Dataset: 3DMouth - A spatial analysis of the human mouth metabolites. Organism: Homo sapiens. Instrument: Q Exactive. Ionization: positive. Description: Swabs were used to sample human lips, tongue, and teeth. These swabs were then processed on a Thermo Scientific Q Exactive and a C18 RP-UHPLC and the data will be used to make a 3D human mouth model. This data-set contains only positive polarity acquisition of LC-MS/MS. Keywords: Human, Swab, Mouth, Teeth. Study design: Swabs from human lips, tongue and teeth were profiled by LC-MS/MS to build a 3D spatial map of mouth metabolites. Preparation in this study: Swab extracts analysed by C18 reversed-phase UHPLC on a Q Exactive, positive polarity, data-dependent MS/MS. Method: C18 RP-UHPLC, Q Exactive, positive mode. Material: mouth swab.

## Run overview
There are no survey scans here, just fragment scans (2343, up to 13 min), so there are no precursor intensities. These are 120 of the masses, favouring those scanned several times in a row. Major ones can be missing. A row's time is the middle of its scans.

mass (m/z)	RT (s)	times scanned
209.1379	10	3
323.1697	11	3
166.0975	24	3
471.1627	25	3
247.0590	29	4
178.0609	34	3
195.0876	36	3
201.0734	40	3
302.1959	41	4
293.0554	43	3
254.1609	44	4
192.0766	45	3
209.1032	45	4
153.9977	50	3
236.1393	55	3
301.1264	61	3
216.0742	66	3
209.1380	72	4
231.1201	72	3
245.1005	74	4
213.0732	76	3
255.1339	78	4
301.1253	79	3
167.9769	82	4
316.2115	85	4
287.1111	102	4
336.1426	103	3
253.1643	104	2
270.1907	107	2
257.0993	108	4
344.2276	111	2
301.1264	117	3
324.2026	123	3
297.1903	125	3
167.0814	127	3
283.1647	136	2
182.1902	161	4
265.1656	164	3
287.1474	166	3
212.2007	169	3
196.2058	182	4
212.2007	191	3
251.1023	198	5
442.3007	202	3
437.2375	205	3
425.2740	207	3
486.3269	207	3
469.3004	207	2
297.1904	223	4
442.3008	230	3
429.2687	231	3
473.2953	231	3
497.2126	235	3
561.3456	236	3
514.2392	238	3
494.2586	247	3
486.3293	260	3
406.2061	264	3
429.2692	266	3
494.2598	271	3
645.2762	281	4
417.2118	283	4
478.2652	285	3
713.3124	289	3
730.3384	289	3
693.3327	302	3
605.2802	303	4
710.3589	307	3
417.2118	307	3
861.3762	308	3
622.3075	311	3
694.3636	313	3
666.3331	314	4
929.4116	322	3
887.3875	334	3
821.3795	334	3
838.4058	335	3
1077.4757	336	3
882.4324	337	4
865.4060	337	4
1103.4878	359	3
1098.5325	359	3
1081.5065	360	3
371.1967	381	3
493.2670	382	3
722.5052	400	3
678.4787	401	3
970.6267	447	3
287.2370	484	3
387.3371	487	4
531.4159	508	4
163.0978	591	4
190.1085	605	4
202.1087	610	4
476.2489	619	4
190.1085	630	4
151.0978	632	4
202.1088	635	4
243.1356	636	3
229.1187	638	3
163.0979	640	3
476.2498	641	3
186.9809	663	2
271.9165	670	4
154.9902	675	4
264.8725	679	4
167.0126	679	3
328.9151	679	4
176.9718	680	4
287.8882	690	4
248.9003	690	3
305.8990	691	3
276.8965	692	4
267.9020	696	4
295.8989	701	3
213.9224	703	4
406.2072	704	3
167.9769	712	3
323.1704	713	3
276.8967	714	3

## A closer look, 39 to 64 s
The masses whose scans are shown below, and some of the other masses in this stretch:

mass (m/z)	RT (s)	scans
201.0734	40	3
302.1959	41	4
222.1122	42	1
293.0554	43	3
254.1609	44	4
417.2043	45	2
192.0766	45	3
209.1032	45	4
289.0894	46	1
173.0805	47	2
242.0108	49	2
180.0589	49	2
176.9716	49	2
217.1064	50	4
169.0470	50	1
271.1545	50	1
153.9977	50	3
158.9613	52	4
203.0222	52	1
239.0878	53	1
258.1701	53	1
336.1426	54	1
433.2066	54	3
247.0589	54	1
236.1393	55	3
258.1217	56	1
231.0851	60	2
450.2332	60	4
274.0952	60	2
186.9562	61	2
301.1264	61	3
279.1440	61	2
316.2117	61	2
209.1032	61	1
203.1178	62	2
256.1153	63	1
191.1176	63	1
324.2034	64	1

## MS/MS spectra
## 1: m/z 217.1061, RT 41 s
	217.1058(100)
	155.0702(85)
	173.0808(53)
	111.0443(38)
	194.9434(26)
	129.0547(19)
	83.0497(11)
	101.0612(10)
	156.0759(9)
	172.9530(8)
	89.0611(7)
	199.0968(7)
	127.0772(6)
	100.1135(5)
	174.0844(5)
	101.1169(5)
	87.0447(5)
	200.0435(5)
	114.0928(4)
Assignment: Tentatively Lactone G (AA-DEG), O=C1CCCCC(=O)OCCOCCO1 (C10H16O5, [M+H]+). (p = 0.62).
Peak assignments: 217.1058 precursor; 199.0968 C10H15O4+ loss of H2O; 173.0808 C8H13O4+ loss of C2H4O; 129.0547 C6H9O3+ loss of C4H8O2; 111.0443 C6H7O2+; 101.0612 C5H9O2+; 89.0611 C4H9O2+; 87.0447 C4H7O2+; 83.0497 C5H7O+
Ranked candidates for C10H16O5 [M+H]+: Lactone G (AA-DEG), O=C1CCCCC(=O)OCCOCCO1 62%; not listed 38%

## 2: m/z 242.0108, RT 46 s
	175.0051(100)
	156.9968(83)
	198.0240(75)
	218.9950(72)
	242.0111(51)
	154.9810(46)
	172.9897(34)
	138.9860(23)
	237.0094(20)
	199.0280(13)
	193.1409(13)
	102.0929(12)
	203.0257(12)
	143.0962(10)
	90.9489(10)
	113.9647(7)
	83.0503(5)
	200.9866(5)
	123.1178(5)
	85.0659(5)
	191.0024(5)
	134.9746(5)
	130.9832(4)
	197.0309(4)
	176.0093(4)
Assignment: Likely iron adduct ion: FeC8H12NO4+. (p = 0.91)

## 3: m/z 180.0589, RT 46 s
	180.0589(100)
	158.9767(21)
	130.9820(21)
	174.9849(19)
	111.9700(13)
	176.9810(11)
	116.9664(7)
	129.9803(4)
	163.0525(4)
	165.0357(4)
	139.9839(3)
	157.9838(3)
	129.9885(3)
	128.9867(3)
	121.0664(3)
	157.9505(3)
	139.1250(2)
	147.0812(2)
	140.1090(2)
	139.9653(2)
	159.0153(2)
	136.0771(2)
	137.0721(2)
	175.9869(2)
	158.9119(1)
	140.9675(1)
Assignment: No formula scored well. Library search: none.

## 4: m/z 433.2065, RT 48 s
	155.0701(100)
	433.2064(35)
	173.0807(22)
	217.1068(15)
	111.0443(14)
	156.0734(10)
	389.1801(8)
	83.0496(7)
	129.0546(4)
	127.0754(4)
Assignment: Tentatively 1,4,7,14,17,20-hexaoxacyclohexacosane-8,13,21,26-tetrone, O=C1CCCCC(=O)OCCOCCOC(=O)CCCCC(=O)OCCOCCO1 (C20H32O10, [M+H]+). (p = 0.67). Likely class: Carboxylic acids and derivatives.
Peak assignments: 433.2064 precursor; 389.1801 C18H29O9+ loss of C2H4O; 217.1068 C10H17O5+; 173.0807 C8H13O4+; 129.0546 C6H9O3+; 127.0754 C7H11O2+; 111.0443 C6H7O2+; 83.0496 C5H7O+
Ranked candidates for C20H32O10 [M+H]+: 1,4,7,14,17,20-hexaoxacyclohexacosane-8,13,21,26-tetrone, O=C1CCCCC(=O)OCCOCCOC(=O)CCCCC(=O)OCCOCCO1 67%; not listed 33%

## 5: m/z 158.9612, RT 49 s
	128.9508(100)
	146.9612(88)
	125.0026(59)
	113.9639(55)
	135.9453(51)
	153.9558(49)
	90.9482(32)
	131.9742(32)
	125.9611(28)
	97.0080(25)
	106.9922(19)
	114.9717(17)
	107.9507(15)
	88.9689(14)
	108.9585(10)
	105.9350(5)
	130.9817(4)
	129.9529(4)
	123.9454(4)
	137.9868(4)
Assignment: Reads as inorganic or metal-containing ion. (p = 0.80)

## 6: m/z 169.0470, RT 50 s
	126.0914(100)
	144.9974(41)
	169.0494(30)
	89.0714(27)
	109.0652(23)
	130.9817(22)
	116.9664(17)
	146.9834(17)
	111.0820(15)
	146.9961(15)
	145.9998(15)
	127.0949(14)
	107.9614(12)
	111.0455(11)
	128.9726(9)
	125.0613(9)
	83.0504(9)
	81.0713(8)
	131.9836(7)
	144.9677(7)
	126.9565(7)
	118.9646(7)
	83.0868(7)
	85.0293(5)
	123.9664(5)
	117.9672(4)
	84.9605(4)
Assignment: Tentative composition C6H10NaO4+. A better scan would help confirm this. Some main peaks are unassigned, so the spectrum may be mixed.

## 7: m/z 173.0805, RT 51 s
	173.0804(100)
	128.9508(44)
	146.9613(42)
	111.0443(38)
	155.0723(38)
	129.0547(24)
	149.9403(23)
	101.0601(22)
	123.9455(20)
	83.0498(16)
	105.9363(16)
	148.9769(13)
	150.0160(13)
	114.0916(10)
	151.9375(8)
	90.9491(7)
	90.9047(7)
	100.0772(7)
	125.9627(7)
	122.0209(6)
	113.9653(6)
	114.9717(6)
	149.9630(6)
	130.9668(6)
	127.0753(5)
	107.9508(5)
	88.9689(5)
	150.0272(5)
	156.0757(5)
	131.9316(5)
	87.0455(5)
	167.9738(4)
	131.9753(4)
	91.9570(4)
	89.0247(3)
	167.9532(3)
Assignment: Tentative composition C8H13O4+. May be an in-source fragment.

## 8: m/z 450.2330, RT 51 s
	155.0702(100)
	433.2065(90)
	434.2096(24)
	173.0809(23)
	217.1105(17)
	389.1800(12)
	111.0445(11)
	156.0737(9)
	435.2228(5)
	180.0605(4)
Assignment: [M+NH4]+ of C20H32O10, probably 1,4,7,14,17,20-hexaoxacyclohexacosane-8,13,21,26-tetrone, O=C1CCCCC(=O)OCCOCCOC(=O)CCCCC(=O)OCCOCCO1. (p = 0.74). Likely class: Carboxylic acids and derivatives.
Peak assignments: 433.2065 C20H33O10+ loss of NH3; 389.1800 C18H29O9+ loss of C2H7NO; 217.1105 C13H15NO2+•; 173.0809 C8H13O4+; 111.0445 C6H7O2+
Ranked candidates for C20H32O10 [M+NH4]+: 1,4,7,14,17,20-hexaoxacyclohexacosane-8,13,21,26-tetrone, O=C1CCCCC(=O)OCCOCCOC(=O)CCCCC(=O)OCCOCCO1 74%; not listed 26%

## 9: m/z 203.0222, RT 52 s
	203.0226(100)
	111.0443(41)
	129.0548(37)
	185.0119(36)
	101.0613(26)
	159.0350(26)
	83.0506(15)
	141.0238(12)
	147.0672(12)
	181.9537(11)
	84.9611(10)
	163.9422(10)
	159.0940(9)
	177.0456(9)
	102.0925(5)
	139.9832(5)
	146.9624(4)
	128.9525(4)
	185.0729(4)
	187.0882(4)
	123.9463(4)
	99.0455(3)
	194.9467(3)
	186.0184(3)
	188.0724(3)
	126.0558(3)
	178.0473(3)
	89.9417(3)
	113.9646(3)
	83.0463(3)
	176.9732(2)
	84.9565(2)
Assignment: Mass differences fit H2O to 185.0119. Low-mass fragments fit 99.0455 C5H7O2+, 83.0506 C5H7O+. No formula scored well. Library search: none.

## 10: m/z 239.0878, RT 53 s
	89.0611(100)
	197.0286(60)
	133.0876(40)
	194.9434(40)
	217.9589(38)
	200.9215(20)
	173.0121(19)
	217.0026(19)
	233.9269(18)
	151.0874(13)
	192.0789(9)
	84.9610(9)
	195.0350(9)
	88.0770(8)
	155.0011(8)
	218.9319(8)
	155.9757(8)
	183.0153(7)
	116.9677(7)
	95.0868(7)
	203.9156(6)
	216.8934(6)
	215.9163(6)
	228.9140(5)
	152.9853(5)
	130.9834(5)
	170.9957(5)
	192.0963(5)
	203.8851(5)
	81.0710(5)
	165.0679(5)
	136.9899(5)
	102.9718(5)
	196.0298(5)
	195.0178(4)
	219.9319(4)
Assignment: Low-mass fragments fit 95.0868 C7H11+, 88.0770 C4H10NO+, 81.0710 C6H9+. No formula scored well. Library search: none.

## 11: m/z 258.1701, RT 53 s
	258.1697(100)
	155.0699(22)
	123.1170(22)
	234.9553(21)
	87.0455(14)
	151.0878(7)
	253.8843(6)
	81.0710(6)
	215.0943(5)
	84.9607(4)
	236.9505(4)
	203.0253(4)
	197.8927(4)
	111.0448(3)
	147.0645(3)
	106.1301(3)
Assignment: Tentative composition C13H24NO4+. A better scan would help confirm this. (p = 0.70).
Peak assignments: 258.1697 precursor; 147.0645 C6H11O4+; 123.1170 C9H15+; 111.0448 C6H7O2+; 87.0455 C4H7O2+; 81.0710 C6H9+

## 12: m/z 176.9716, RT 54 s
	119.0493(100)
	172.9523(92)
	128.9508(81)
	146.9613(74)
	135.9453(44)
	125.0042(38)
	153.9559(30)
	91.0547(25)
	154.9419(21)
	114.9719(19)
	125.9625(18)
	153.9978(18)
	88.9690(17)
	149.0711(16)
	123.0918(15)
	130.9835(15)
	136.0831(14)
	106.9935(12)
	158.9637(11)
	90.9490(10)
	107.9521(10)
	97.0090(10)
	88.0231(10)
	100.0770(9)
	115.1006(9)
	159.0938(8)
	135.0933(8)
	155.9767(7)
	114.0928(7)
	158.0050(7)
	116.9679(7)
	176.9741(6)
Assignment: Likely iron adduct ion: FeC3H7NO4+. (p = 0.94)

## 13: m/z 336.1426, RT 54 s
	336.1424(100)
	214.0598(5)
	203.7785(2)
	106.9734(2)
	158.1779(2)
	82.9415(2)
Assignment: Tentative composition C16H19N5NaO2+. Another ion of the same compound would help confirm this.

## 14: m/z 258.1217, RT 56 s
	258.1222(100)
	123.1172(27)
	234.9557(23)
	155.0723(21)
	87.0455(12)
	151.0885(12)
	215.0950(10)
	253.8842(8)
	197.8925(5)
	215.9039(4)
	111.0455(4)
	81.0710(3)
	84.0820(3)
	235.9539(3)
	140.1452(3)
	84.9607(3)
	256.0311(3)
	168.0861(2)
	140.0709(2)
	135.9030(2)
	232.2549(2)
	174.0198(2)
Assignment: Ion formula C12H17N3NaO2+; adduct and structure open. Another ion of the same compound would help confirm this.

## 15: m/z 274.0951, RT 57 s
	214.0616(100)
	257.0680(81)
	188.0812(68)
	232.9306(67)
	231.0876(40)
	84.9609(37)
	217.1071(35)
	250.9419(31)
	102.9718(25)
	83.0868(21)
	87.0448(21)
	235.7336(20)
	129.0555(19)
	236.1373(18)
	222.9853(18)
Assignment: Mass differences fit NH3 to 257.0680. Low-mass fragments fit 87.0448 C4H7O2+, 83.0868 C6H11+. No formula scored well. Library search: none.

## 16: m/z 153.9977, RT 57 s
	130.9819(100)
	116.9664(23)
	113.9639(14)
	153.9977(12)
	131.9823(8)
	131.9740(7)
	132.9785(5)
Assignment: Reads as inorganic or metal-containing ion. (p = 0.80)

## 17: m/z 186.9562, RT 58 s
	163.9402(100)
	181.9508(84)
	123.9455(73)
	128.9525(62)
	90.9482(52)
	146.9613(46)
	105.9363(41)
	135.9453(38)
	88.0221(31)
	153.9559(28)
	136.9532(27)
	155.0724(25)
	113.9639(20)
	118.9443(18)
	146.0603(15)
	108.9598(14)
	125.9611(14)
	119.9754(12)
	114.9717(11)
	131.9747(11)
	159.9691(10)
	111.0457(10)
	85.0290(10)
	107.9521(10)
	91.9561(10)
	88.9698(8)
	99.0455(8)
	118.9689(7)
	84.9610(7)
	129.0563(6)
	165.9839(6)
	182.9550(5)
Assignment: Reads as inorganic or metal-containing ion. (p = 0.80)

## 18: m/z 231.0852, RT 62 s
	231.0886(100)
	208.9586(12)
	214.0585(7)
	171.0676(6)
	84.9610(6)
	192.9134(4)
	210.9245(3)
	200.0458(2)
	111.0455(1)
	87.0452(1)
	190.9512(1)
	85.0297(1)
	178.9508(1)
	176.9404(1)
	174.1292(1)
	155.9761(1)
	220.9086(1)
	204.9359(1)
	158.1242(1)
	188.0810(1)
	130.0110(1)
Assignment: Mass differences fit NH3 to 214.0585. Low-mass fragments fit 87.0452 C4H7O2+. No formula scored well. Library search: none.

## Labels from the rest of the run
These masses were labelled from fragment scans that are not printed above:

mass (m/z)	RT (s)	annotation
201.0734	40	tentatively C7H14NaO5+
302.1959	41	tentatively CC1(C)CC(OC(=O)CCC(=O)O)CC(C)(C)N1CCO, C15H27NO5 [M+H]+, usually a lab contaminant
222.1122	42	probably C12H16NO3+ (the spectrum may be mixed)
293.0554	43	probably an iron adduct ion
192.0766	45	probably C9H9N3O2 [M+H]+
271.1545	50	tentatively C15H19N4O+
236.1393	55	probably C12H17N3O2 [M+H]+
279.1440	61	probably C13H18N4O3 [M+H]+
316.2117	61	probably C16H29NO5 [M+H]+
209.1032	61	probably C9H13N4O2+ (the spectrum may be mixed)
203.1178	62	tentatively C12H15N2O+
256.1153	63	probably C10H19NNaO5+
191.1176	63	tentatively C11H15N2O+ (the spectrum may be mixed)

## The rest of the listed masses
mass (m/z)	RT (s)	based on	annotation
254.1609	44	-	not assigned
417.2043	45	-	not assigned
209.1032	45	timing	probably [M+NH4]+ of the molecule that gives 192.0766 (C9H9N3O2)
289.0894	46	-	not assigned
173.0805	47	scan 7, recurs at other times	tentatively C8H13O4+ (perhaps background, or a peak's tail)
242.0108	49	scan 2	probably an iron adduct ion
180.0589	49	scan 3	not assigned
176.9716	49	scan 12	probably an iron adduct ion
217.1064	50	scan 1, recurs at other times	tentatively Lactone G (AA-DEG), C10H16O5 [M+H]+, usually a lab contaminant (perhaps background, or a peak's tail)
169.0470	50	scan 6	tentatively C6H10NaO4+ (the spectrum may be mixed)
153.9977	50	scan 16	probably an inorganic or metal-containing ion
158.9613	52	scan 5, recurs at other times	probably an inorganic or metal-containing ion (perhaps background, or a peak's tail)
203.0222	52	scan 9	not assigned
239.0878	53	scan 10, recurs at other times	not assigned (perhaps background, or a peak's tail)
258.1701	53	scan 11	tentatively C13H24NO4+
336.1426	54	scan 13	tentatively C16H19N5NaO2+
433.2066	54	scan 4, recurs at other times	tentatively 1,4,7,14,17,20-hexaoxacyclohexacosane-8,13,21,26-tetrone, C20H32O10 [M+H]+, usually a lab contaminant (perhaps background, or a peak's tail)
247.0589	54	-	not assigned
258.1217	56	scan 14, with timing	probably [M+Na]+ of the molecule that gives 236.1393 (C12H17N3O2)
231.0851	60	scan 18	not assigned
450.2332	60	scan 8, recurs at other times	likely 1,4,7,14,17,20-hexaoxacyclohexacosane-8,13,21,26-tetrone, C20H32O10 [M+NH4]+, usually a lab contaminant (perhaps background, or a peak's tail)
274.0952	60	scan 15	not assigned
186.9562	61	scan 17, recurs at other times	probably an inorganic or metal-containing ion (perhaps background, or a peak's tail)
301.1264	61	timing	probably [M+Na]+ of the molecule that gives 279.1440 (C13H18N4O3)
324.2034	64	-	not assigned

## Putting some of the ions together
- At 45 s, 2 masses probably come from one molecule, C9H9N3O2: 192.0766 [M+H]+ and 209.1032 [M+NH4]+.
- At 55 s, 2 masses probably come from one molecule, C12H17N3O2: 236.1393 [M+H]+ and 258.1217 [M+Na]+.
- At 61 s, 2 masses probably come from one molecule, C13H18N4O3: 279.1440 [M+H]+ and 301.1264 [M+Na]+.